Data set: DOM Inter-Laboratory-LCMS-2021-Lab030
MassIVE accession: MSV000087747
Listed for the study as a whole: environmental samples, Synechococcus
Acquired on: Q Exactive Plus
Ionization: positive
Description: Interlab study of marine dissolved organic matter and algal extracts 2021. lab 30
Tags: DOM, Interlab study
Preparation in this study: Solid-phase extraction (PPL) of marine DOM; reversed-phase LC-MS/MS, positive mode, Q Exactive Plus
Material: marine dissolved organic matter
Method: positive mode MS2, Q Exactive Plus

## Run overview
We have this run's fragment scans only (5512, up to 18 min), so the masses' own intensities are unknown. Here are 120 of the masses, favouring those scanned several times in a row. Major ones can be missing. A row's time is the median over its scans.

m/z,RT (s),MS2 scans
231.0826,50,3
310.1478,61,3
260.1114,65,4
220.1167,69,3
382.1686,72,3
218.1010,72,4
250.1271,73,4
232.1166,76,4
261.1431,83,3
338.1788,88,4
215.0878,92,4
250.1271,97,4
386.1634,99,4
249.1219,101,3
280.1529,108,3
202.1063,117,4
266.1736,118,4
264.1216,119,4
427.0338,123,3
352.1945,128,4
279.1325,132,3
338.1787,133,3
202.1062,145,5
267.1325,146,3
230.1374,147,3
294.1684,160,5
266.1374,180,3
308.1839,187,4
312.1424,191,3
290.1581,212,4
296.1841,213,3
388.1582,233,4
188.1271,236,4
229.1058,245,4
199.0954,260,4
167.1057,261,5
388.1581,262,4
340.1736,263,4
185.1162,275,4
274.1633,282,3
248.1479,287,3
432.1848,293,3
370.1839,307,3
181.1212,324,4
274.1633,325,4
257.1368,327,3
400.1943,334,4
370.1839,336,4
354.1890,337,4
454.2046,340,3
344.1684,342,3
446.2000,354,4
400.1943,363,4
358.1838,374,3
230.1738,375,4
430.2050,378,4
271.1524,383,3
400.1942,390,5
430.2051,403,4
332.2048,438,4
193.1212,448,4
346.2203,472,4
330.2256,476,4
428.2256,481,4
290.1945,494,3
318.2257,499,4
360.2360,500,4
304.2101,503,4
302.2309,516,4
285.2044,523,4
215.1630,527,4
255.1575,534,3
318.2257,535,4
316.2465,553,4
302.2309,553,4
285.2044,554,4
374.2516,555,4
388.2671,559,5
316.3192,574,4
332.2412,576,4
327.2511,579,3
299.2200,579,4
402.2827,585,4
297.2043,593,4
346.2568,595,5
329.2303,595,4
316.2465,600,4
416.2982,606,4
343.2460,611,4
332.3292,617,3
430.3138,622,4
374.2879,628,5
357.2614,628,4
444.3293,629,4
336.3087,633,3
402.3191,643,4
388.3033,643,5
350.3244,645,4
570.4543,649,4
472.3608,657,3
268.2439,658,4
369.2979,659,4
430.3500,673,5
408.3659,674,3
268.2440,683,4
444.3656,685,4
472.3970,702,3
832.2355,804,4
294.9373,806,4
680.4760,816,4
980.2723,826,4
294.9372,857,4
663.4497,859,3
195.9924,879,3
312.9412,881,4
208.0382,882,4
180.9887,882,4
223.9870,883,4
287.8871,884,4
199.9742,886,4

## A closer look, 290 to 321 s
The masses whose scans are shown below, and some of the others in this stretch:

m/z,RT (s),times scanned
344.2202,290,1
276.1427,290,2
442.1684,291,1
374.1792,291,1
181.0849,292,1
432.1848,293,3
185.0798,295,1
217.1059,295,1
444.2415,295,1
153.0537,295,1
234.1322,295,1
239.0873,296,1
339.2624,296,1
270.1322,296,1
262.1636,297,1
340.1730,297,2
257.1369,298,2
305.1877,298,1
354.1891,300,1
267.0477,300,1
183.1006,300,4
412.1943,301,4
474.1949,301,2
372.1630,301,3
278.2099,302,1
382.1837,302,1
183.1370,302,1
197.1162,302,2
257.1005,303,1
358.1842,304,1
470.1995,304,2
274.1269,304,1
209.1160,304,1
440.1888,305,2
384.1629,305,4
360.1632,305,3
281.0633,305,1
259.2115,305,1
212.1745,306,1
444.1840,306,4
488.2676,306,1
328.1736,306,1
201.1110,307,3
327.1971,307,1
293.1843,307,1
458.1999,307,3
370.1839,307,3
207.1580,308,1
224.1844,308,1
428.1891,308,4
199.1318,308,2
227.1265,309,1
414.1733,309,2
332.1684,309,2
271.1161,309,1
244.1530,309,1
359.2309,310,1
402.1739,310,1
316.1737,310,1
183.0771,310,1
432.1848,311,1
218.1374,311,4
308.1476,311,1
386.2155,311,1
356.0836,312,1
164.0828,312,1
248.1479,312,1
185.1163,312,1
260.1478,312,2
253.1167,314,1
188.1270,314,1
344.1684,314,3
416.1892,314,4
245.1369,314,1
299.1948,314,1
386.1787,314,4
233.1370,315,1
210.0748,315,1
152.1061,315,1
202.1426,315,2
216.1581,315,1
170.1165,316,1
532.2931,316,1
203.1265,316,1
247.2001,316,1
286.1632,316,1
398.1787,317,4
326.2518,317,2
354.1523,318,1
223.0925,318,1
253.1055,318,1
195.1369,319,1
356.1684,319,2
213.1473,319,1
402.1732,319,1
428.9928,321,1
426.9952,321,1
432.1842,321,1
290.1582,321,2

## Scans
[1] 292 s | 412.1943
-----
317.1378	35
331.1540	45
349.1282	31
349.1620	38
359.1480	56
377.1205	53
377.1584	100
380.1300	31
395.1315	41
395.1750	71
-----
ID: The ion is C20H30NO8+.

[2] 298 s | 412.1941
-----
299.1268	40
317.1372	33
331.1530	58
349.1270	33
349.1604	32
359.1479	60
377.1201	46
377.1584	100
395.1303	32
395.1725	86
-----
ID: The ion is C20H30NO8+.

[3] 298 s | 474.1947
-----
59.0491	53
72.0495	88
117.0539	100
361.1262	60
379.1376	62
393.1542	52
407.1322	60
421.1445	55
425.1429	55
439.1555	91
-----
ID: Tentative composition C21H32NO11+. Confidence 0.78.
Fragment ions:
- 425.1429 C20H25O10+
- 407.1322 C20H23O9+
- 379.1376 C19H23O8+
- 361.1262 C19H21O7+
- 117.0539 C5H9O3+
- 59.0491 C3H7O+

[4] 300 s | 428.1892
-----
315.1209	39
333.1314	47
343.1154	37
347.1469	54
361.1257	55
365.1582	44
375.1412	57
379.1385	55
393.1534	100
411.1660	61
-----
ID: Likely formula C20H26O9 ([M+NH4]+, ion C20H30NO9+). Confidence 0.95.
Fragment ions:
- 375.1412 C20H23O7+
- 365.1582 C19H25O7+
- 361.1257 C19H21O7+
- 347.1469 C19H23O6+
- 343.1154 C19H19O6+
- 333.1314 C18H21O6+
- 315.1209 C18H19O5+

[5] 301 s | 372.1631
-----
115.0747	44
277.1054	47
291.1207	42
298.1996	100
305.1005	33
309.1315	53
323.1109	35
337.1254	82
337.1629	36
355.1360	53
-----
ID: Likely formula C17H22O8 ([M+NH4]+, ion C17H26NO8+). Confidence 0.96.
Fragment ions:
- 355.1360 C17H23O8+
- 337.1254 C17H21O7+
- 323.1109 C16H19O7+
- 309.1315 C16H21O6+
- 305.1005 C16H17O6+
- 291.1207 C16H19O5+
- 277.1054 C15H17O5+
- 115.0747 C6H11O2+

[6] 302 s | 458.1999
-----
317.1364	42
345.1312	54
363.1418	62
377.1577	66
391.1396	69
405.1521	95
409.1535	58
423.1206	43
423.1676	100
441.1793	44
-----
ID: The ion is C21H32NO10+.

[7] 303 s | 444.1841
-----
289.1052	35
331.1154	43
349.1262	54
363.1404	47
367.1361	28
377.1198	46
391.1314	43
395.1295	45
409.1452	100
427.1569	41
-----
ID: Likely formula C20H26O10 ([M+NH4]+, ion C20H30NO10+). Confidence 0.95.
Fragment ions:
- 427.1569 C20H27O10+
- 377.1198 C19H21O8+
- 367.1361 C18H23O8+
- 349.1262 C18H21O7+
- 331.1154 C18H19O6+

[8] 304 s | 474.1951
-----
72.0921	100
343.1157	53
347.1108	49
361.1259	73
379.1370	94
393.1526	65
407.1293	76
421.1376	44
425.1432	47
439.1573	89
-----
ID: Likely formula C21H28O11 ([M+NH4]+, ion C21H32NO11+). Confidence 0.91.
Fragment ions:
- 439.1573 C21H27O10+
- 393.1526 C20H25O8+
- 379.1370 C19H23O8+
- 361.1259 C19H21O7+
- 347.1108 C18H19O7+
- 343.1157 C19H19O6+

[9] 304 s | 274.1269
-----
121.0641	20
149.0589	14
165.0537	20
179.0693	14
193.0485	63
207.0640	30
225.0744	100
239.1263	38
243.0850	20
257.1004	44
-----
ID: Likely formula C12H16O6 ([M+NH4]+, ion C12H20NO6+). Confidence 1.00.
Fragment ions:
- 257.1004 C12H17O6+
- 243.0850 C11H15O6+
- 225.0744 C11H13O5+
- 207.0640 C11H11O4+
- 193.0485 C10H9O4+
- 179.0693 C10H11O3+
- 165.0537 C9H9O3+
- 149.0589 C9H9O2+
- 121.0641 C8H9O+

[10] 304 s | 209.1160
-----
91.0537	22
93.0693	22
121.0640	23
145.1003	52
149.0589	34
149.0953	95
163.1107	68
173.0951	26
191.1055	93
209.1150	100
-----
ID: The ion is C12H17O3+. Confidence 1.00.
Fragment ions:
- 209.1150 C12H17O3+ precursor
- 191.1055 C12H15O2+
- 173.0951 C12H13O+
- 163.1107 C11H15O+
- 149.0953 C10H13O+
- 149.0589 C9H9O2+
- 145.1003 C11H13+
- 121.0640 C8H9O+
- 93.0693 C7H9+
- 91.0537 C7H7+

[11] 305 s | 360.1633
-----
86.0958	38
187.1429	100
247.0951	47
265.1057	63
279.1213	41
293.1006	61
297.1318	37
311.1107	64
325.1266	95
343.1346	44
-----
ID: The ion is C16H26NO8+. Confidence 0.99.
Fragment ions:
- 325.1266 C16H21O7+
- 311.1107 C15H19O7+
- 297.1318 C15H21O6+
- 293.1006 C15H17O6+
- 279.1213 C15H19O5+
- 265.1057 C14H17O5+
- 247.0951 C14H15O4+

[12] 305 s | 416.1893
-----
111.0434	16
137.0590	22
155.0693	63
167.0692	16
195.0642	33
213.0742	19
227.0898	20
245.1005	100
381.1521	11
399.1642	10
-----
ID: Likely formula C19H26O9 ([M+NH4]+, ion C19H30NO9+). Confidence 0.99.
Fragment ions:
- 381.1521 C19H25O8+
- 245.1005 C11H17O6+
- 227.0898 C11H15O5+
- 213.0742 C10H13O5+
- 195.0642 C10H11O4+
- 167.0692 C9H11O3+
- 155.0693 C8H11O3+
- 137.0590 C8H9O2+
- 111.0434 C6H7O2+

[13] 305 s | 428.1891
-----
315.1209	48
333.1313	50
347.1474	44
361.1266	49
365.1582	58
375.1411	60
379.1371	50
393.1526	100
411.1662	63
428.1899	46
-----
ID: Likely formula C20H26O9 ([M+NH4]+, ion C20H30NO9+). Confidence 0.95.
Fragment ions:
- 428.1899 C20H30NO9+ precursor
- 393.1526 C20H25O8+
- 379.1371 C19H23O8+
- 375.1411 C20H23O7+
- 365.1582 C19H25O7+
- 361.1266 C19H21O7+
- 347.1474 C19H23O6+
- 333.1313 C18H21O6+
- 315.1209 C18H19O5+

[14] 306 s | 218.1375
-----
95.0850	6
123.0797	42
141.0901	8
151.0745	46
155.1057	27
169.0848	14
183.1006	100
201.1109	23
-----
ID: Likely formula C10H16O4 ([M+NH4]+, ion C10H20NO4+). Confidence 0.98.
Candidates for C10H16O4 [M+NH4]+, with the chance of each:
- methyl 5-(5-oxooxolan-2-yl)pentanoate, COC(=O)CCCCC1CCC(=O)O1, p=0.08
- methyl 4-[(3R,5R)-5-methyl-2-oxooxolan-3-yl]butanoate, COC(=O)CCCC1CC(C)OC1=O, p=0.07
- methyl 3-(2,2-dimethyl-5-oxooxolan-3-yl)propanoate, COC(=O)CCC1CC(=O)OC1(C)C, p=0.06
- none of these, p=0.79
Fragment ions:
- 201.1109 C10H17O4+
- 183.1006 C10H15O3+
- 169.0848 C9H13O3+
- 155.1057 C9H15O2+
- 151.0745 C9H11O2+
- 141.0901 C8H13O2+
- 123.0797 C8H11O+
- 95.0850 C7H11+

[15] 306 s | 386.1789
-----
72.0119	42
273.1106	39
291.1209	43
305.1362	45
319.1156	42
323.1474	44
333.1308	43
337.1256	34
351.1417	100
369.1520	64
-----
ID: The ion is C18H28NO8+. Confidence 1.00.
Fragment ions:
- 369.1520 C18H25O8+
- 351.1417 C18H23O7+
- 337.1256 C17H21O7+
- 333.1308 C18H21O6+
- 323.1474 C17H23O6+
- 319.1156 C17H19O6+
- 305.1362 C17H21O5+
- 291.1209 C16H19O5+
- 273.1106 C16H17O4+

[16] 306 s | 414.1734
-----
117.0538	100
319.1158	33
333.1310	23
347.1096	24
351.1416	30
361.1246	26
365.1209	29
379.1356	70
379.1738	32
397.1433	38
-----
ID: Likely formula C19H24O9 ([M+NH4]+, ion C19H28NO9+). Confidence 0.95.
Fragment ions:
- 379.1356 C19H23O8+
- 365.1209 C18H21O8+
- 351.1416 C18H23O7+
- 347.1096 C18H19O7+
- 333.1310 C18H21O6+
- 319.1158 C17H19O6+
- 117.0538 C5H9O3+

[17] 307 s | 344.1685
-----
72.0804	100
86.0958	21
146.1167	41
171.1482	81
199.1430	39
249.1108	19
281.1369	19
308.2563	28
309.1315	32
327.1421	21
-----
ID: The ion is C16H26NO7+. Confidence 1.00.
Fragment ions:
- 327.1421 C16H23O7+
- 309.1315 C16H21O6+
- 281.1369 C15H21O5+
- 249.1108 C14H17O4+

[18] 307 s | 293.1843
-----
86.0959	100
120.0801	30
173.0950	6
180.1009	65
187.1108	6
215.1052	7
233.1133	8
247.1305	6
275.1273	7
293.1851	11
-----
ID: Tentatively COC(=O)C(Cc1ccccc1)NC(=O)C(N)CC(C)C or a related isomer (C16H24N2O3, [M+H]+). Confidence 0.52.
Candidates for C16H24N2O3 [M+H]+, with the chance of each:
- COC(=O)C(Cc1ccccc1)NC(=O)C(N)CC(C)C, p=0.39
- none of these, p=0.61
Fragment ions:
- 293.1851 C16H25N2O3+ precursor
- 247.1305 C15H19O3+
- 215.1052 C14H15O2+
- 187.1108 C13H15O+
- 180.1009 C10H14NO2+
- 173.0950 C12H13O+
- 120.0801 C8H10N+
- 86.0959 C5H12N+

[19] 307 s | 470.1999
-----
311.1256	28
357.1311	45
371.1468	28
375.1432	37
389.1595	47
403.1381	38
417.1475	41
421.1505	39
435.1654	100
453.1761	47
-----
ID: Likely formula C22H28O10 ([M+NH4]+, ion C22H32NO10+).

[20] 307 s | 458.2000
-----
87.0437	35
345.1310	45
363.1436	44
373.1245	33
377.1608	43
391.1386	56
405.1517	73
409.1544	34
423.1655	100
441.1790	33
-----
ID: The ion is C21H32NO10+.

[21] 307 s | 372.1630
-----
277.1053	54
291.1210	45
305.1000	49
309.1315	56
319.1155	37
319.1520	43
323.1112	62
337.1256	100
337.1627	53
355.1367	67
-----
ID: The ion is C17H26NO8+. Confidence 1.00.
Fragment ions:
- 355.1367 C17H23O8+
- 337.1256 C17H21O7+
- 323.1112 C16H19O7+
- 319.1155 C17H19O6+
- 309.1315 C16H21O6+
- 305.1000 C16H17O6+
- 291.1210 C16H19O5+
- 277.1053 C15H17O5+

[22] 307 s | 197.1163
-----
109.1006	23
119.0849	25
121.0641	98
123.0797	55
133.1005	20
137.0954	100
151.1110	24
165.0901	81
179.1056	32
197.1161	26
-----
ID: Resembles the [M+H]+ spectrum of Methyl jasmonate (CCC=CCC1C(=O)CCC1CC(=O)OC, m/z 225.1485); the precursor differs by -C2H4. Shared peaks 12, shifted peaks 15. Ion C11H17O3+, neutral C11H16O3. The scaffold is a hypothesis.
Fragment ions:
- 197.1161 C11H17O3+ precursor
- 179.1056 C11H15O2+
- 165.0901 C10H13O2+
- 151.1110 C10H15O+
- 137.0954 C9H13O+
- 133.1005 C10H13+
- 123.0797 C8H11O+
- 121.0641 C8H9O+
- 119.0849 C9H11+
- 109.1006 C8H13+

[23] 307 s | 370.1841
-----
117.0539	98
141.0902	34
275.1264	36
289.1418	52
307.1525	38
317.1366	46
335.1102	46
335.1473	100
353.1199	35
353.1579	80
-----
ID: Neutral losses: NH3 to 353.1579, H2O + NH3 to 335.1473. Formula candidates: C18H28NO7+, score 0.73. The first would be C18H24O7 as [M+NH4]+. If C18H28NO7+: peaks explained: 353.1579 C18H25O7+, 335.1473 C18H23O6+, 317.1366 C18H21O5+, 307.1525 C17H23O5+, 289.1418 C17H21O4+, 275.1264 C16H19O4+, 141.0902 C8H13O2+, 117.0539 C5H9O3+.

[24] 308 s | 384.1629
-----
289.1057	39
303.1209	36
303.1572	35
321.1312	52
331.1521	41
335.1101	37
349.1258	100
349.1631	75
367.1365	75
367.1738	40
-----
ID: The ion is C18H26NO8+. Confidence 1.00.
Fragment ions:
- 367.1365 C18H23O8+
- 349.1258 C18H21O7+
- 335.1101 C17H19O7+
- 321.1312 C17H21O6+
- 303.1209 C17H19O5+
- 289.1057 C16H17O5+

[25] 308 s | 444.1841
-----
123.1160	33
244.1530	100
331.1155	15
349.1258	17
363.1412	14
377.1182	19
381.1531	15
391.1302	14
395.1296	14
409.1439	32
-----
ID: The ion is C20H30NO10+. Confidence 0.98.
Fragment ions:
- 381.1531 C19H25O8+
- 363.1412 C19H23O7+
- 349.1258 C18H21O7+
- 331.1155 C18H19O6+
- 244.1530 C12H22NO4+
- 123.1160 C9H15+

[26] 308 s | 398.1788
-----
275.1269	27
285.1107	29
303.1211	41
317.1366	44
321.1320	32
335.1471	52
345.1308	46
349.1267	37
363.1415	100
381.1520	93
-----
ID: Likely formula C19H24O8 ([M+NH4]+, ion C19H28NO8+). Confidence 0.95.
Fragment ions:
- 381.1520 C19H25O8+
- 363.1415 C19H23O7+
- 349.1267 C18H21O7+
- 345.1308 C19H21O6+
- 335.1471 C18H23O6+
- 321.1320 C17H21O6+
- 317.1366 C18H21O5+
- 303.1211 C17H19O5+
- 285.1107 C17H17O4+
- 275.1269 C16H19O4+

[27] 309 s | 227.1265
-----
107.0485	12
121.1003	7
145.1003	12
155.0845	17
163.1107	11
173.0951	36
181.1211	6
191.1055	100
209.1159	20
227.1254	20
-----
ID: The ion is C12H19O4+. Confidence 1.00.
Fragment ions:
- 227.1254 C12H19O4+ precursor
- 209.1159 C12H17O3+
- 191.1055 C12H15O2+
- 181.1211 C11H17O2+
- 173.0951 C12H13O+
- 163.1107 C11H15O+
- 155.0845 C12H11+
- 145.1003 C11H13+
- 121.1003 C9H13+
- 107.0485 C7H7O+

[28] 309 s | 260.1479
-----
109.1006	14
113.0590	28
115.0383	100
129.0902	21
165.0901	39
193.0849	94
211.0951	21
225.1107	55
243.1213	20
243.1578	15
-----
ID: The ion is C12H22NO5+. Confidence 1.00.
Fragment ions:
- 243.1213 C12H19O5+
- 225.1107 C12H17O4+
- 211.0951 C11H15O4+
- 193.0849 C11H13O3+
- 165.0901 C10H13O2+
- 129.0902 C7H13O2+
- 115.0383 C5H7O3+
- 113.0590 C6H9O2+
- 109.1006 C8H13+

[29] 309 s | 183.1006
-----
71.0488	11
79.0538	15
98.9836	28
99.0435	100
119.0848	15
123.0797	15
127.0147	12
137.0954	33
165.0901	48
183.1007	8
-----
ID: The ion is C10H15O3+. Confidence 1.00.
Fragment ions:
- 183.1007 C10H15O3+ precursor
- 165.0901 C10H13O2+
- 137.0954 C9H13O+
- 123.0797 C8H11O+
- 119.0848 C9H11+
- 99.0435 C5H7O2+
- 79.0538 C6H7+
- 71.0488 C4H7O+

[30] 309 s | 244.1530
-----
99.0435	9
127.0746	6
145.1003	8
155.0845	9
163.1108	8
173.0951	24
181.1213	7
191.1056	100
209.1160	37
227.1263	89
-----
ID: The ion is C12H22NO4+. Confidence 1.00.
Fragment ions:
- 227.1263 C12H19O4+
- 209.1160 C12H17O3+
- 191.1056 C12H15O2+
- 181.1213 C11H17O2+
- 173.0951 C12H13O+
- 163.1108 C11H15O+
- 155.0845 C12H11+
- 145.1003 C11H13+
- 127.0746 C7H11O2+
- 99.0435 C5H7O2+

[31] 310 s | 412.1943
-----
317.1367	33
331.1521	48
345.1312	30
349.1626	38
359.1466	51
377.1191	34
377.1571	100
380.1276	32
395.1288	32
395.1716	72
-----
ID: Likely formula C20H26O8 ([M+NH4]+, ion C20H30NO8+). Confidence 0.98.
Fragment ions:
- 377.1571 C20H25O7+
- 359.1466 C20H23O6+
- 349.1626 C19H25O6+
- 345.1312 C19H21O6+
- 331.1521 C19H23O5+
- 317.1367 C18H21O5+

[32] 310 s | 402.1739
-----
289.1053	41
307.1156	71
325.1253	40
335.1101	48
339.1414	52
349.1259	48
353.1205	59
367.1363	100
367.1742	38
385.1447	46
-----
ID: Likely formula C18H24O9 ([M+NH4]+, ion C18H28NO9+). Confidence 0.96.
Fragment ions:
- 367.1363 C18H23O8+
- 353.1205 C17H21O8+
- 349.1259 C18H21O7+
- 339.1414 C17H23O7+
- 335.1101 C17H19O7+
- 325.1253 C16H21O7+
- 307.1156 C16H19O6+
- 289.1053 C16H17O5+

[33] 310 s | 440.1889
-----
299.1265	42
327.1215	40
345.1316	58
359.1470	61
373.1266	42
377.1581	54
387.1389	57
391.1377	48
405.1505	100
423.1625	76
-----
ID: Likely formula C21H26O9 ([M+NH4]+, ion C21H30NO9+). Confidence 0.91.
Fragment ions:
- 423.1625 C21H27O9+
- 377.1581 C20H25O7+
- 373.1266 C20H21O7+
- 359.1470 C20H23O6+
- 345.1316 C19H21O6+
- 327.1215 C19H19O5+
- 299.1265 C18H19O4+

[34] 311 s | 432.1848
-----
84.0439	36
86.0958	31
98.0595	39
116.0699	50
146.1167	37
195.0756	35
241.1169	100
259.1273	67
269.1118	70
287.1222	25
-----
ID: The ion is C19H30NO10+.

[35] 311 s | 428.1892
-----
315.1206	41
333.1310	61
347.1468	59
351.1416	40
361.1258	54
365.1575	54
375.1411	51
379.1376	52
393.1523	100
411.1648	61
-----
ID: The ion is C20H30NO9+. Confidence 1.00.
Fragment ions:
- 393.1523 C20H25O8+
- 379.1376 C19H23O8+
- 375.1411 C20H23O7+
- 365.1575 C19H25O7+
- 361.1258 C19H21O7+
- 351.1416 C18H23O7+
- 347.1468 C19H23O6+
- 333.1310 C18H21O6+
- 315.1206 C18H19O5+

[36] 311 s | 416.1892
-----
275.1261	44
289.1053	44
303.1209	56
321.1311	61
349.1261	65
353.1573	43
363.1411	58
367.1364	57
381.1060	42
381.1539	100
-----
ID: Likely formula C19H26O9 ([M+NH4]+, ion C19H30NO9+). Confidence 0.96.
Fragment ions:
- 367.1364 C18H23O8+
- 363.1411 C19H23O7+
- 353.1573 C18H25O7+
- 349.1261 C18H21O7+
- 321.1311 C17H21O6+
- 303.1209 C17H19O5+
- 289.1053 C16H17O5+
- 275.1261 C16H19O4+

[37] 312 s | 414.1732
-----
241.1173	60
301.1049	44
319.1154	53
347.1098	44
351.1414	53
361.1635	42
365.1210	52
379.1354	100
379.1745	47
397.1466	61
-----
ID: The ion is C19H28NO9+. Confidence 1.00.
Fragment ions:
- 397.1466 C19H25O9+
- 379.1354 C19H23O8+
- 365.1210 C18H21O8+
- 351.1414 C18H23O7+
- 347.1098 C18H19O7+
- 319.1154 C17H19O6+
- 301.1049 C17H17O5+

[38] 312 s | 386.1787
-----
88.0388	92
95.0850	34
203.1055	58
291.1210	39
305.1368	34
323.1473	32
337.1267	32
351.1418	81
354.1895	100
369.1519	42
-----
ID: The ion is C18H28NO8+. Confidence 0.99.
Fragment ions:
- 369.1519 C18H25O8+
- 351.1418 C18H23O7+
- 337.1267 C17H21O7+
- 323.1473 C17H23O6+
- 305.1368 C17H21O5+
- 291.1210 C16H19O5+
- 203.1055 C13H15O2+
- 95.0850 C7H11+

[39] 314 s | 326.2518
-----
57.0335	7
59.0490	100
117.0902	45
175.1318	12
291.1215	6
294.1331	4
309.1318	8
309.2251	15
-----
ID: [M+NH4]+ of C15H32O6; probably PPG (5), CC(O)COC(C)COC(C)COC(C)COC(C)CO or a near isomer. Confidence 0.87.
Candidates for C15H32O6 [M+NH4]+, with the chance of each:
- PPG (5), CC(O)COC(C)COC(C)COC(C)COC(C)CO, p=0.42
- OCCCOCCCOCCCOCCCOCCCO, p=0.07
- CC(O)COC(C)COCC(C)OCC(C)OCC(C)O, p=0.05
- CC(O)COCC(C)OC(C)COCC(C)OC(C)CO, p=0.04
- none of these, p=0.42
Fragment ions:
- 309.2251 C15H33O6+
- 175.1318 C9H19O3+
- 117.0902 C6H13O2+
- 59.0490 C3H7O+
- 57.0335 C3H5O+

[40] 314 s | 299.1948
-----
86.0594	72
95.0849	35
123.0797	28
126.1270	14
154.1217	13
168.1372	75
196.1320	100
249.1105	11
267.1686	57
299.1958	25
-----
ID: Neutral losses: CH4O to 267.1686. Formula candidates: C15H27N2O4+, score 0.60. The first would be C15H26N2O4 as [M+H]+. If C15H27N2O4+: assigned ions: 267.1686 C14H23N2O3+, 196.1320 C11H18NO2+, 168.1372 C10H18NO+, 154.1217 C9H16NO+, 126.1270 C8H16N+, 123.0797 C8H11O+, 95.0849 C7H11+, 86.0594 C4H8NO+.

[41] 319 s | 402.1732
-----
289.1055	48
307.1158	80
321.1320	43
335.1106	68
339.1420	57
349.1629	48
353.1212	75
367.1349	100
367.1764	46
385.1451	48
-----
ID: Likely formula C18H24O9 ([M+NH4]+, ion C18H28NO9+). Confidence 0.94.
Fragment ions:
- 353.1212 C17H21O8+
- 339.1420 C17H23O7+
- 335.1106 C17H19O7+
- 321.1320 C17H21O6+
- 307.1158 C16H19O6+
- 289.1055 C16H17O5+

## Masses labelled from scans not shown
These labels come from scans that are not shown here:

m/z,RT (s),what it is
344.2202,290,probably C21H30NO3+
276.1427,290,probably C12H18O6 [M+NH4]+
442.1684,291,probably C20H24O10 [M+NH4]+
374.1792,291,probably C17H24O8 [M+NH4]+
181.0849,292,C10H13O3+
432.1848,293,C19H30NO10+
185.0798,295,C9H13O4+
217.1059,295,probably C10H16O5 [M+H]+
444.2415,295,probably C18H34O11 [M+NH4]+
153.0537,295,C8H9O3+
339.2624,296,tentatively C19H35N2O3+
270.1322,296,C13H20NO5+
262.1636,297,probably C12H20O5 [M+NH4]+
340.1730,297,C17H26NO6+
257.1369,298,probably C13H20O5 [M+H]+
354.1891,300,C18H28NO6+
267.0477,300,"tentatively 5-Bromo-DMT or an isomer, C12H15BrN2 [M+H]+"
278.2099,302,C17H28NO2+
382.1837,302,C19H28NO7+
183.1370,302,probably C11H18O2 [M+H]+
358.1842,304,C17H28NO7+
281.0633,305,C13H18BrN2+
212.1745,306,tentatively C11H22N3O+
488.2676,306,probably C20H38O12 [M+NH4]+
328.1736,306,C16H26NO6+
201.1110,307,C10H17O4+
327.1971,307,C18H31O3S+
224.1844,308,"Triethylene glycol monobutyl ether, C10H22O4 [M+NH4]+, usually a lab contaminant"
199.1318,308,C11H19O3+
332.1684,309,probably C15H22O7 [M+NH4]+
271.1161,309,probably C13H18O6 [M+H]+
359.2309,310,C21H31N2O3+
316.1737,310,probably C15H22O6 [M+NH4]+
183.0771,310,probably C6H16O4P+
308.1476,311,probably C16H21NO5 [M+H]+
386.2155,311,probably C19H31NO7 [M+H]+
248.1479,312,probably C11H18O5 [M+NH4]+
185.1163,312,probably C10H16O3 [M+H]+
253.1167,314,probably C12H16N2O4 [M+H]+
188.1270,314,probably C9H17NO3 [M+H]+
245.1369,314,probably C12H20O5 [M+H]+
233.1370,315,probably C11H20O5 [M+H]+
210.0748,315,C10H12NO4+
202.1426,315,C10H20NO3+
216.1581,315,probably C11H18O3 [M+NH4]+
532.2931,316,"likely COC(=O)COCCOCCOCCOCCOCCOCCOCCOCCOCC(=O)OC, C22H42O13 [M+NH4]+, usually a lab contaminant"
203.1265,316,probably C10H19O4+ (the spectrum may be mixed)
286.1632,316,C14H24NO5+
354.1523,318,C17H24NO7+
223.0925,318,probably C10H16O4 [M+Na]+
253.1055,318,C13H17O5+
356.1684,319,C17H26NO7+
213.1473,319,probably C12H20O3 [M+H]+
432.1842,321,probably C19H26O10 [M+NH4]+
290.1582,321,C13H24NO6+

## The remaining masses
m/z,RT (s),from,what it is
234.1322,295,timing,probably [M+NH4]+ of the molecule that gives 217.1059 (C10H16O5)
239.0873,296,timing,probably [M+Na]+ of the molecule that gives 217.1059 (C10H16O5)
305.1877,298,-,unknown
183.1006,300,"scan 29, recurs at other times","C10H15O3+ (perhaps background, or a peak's tail)"
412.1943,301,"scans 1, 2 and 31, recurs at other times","probably C20H26O8 [M+NH4]+ (perhaps background, or a peak's tail)"
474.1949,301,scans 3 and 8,probably C21H28O11 [M+NH4]+
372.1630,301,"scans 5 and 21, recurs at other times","probably C17H22O8 [M+NH4]+ (perhaps background, or a peak's tail)"
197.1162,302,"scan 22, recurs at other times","probably C11H16O3 [M+H]+ (perhaps background, or a peak's tail)"
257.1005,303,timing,probably [M+H]+ of the molecule that gives 274.1269 (C12H16O6)
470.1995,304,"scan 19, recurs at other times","probably C22H28O10 [M+NH4]+ (perhaps background, or a peak's tail)"
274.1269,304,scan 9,probably C12H16O6 [M+NH4]+
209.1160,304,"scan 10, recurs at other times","C12H17O3+ (perhaps background, or a peak's tail)"
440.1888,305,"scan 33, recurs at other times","probably C21H26O9 [M+NH4]+ (perhaps background, or a peak's tail)"
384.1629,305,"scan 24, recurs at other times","C18H26NO8+ (perhaps background, or a peak's tail)"
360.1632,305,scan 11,C16H26NO8+
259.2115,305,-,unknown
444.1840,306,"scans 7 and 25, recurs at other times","probably C20H26O10 [M+NH4]+ (perhaps background, or a peak's tail)"
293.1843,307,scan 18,"tentatively COC(=O)C(Cc1ccccc1)NC(=O)C(N)CC(C)C or an isomer, C16H24N2O3 [M+H]+"
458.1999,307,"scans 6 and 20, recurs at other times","probably C21H32NO10+ (perhaps background, or a peak's tail)"
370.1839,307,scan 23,unknown
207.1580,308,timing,"probably [M+H]+ of the molecule that gives 224.1844 (Triethylene glycol monobutyl ether), usually a lab contaminant"
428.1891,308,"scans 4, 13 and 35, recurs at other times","probably C20H26O9 [M+NH4]+ (perhaps background, or a peak's tail)"
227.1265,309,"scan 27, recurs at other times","C12H19O4+ (perhaps background, or a peak's tail)"
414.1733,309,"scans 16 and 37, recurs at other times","probably C19H24O9 [M+NH4]+ (perhaps background, or a peak's tail)"
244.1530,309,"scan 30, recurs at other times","C12H22NO4+ (perhaps background, or a peak's tail)"
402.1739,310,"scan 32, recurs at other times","probably C18H24O9 [M+NH4]+ (perhaps background, or a peak's tail)"
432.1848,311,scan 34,probably C19H30NO10+
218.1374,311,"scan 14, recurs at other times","probably C10H16O4 [M+NH4]+ (perhaps background, or a peak's tail)"
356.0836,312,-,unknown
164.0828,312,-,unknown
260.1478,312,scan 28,C12H22NO5+
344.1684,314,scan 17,C16H26NO7+
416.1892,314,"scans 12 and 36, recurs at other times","probably C19H26O9 [M+NH4]+ (perhaps background, or a peak's tail)"
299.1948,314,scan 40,unknown
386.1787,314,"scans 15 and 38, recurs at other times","C18H28NO8+ (perhaps background, or a peak's tail)"
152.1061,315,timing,probably [M+H-2H2O]+ of the molecule that gives 188.1270 (C9H17NO3)
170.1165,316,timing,probably [M+H-H2O]+ of the molecule that gives 188.1270 (C9H17NO3)
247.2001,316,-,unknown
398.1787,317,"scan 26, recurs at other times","probably C19H24O8 [M+NH4]+ (perhaps background, or a peak's tail)"
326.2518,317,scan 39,"likely PPG (5) or an isomer, C15H32O6 [M+NH4]+, usually a lab contaminant"
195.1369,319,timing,probably [M+H-H2O]+ of the molecule that gives 213.1473 (C12H20O3)
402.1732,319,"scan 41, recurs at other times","probably C18H24O9 [M+NH4]+ (perhaps background, or a peak's tail)"
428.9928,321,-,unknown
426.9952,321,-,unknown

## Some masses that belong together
- At 295 s, 3 masses probably come from one molecule, C10H16O5: 217.1059 [M+H]+, 239.0873 [M+Na]+ and 234.1322 [M+NH4]+.
- At 304 s, 2 masses probably come from one molecule, C12H16O6: 274.1269 [M+NH4]+ and 257.1005 [M+H]+.
- At 308 s, 2 masses probably come from one molecule, Triethylene glycol monobutyl ether (C10H22O4), usually a lab contaminant: 224.1844 [M+NH4]+ and 207.1580 [M+H]+.
- At 314 s, 3 masses probably come from one molecule, C9H17NO3: 188.1270 [M+H]+, 170.1165 [M+H-H2O]+ and 152.1061 [M+H-2H2O]+.
- At 319 s, 2 masses probably come from one molecule, C12H20O3: 213.1473 [M+H]+ and 195.1369 [M+H-H2O]+.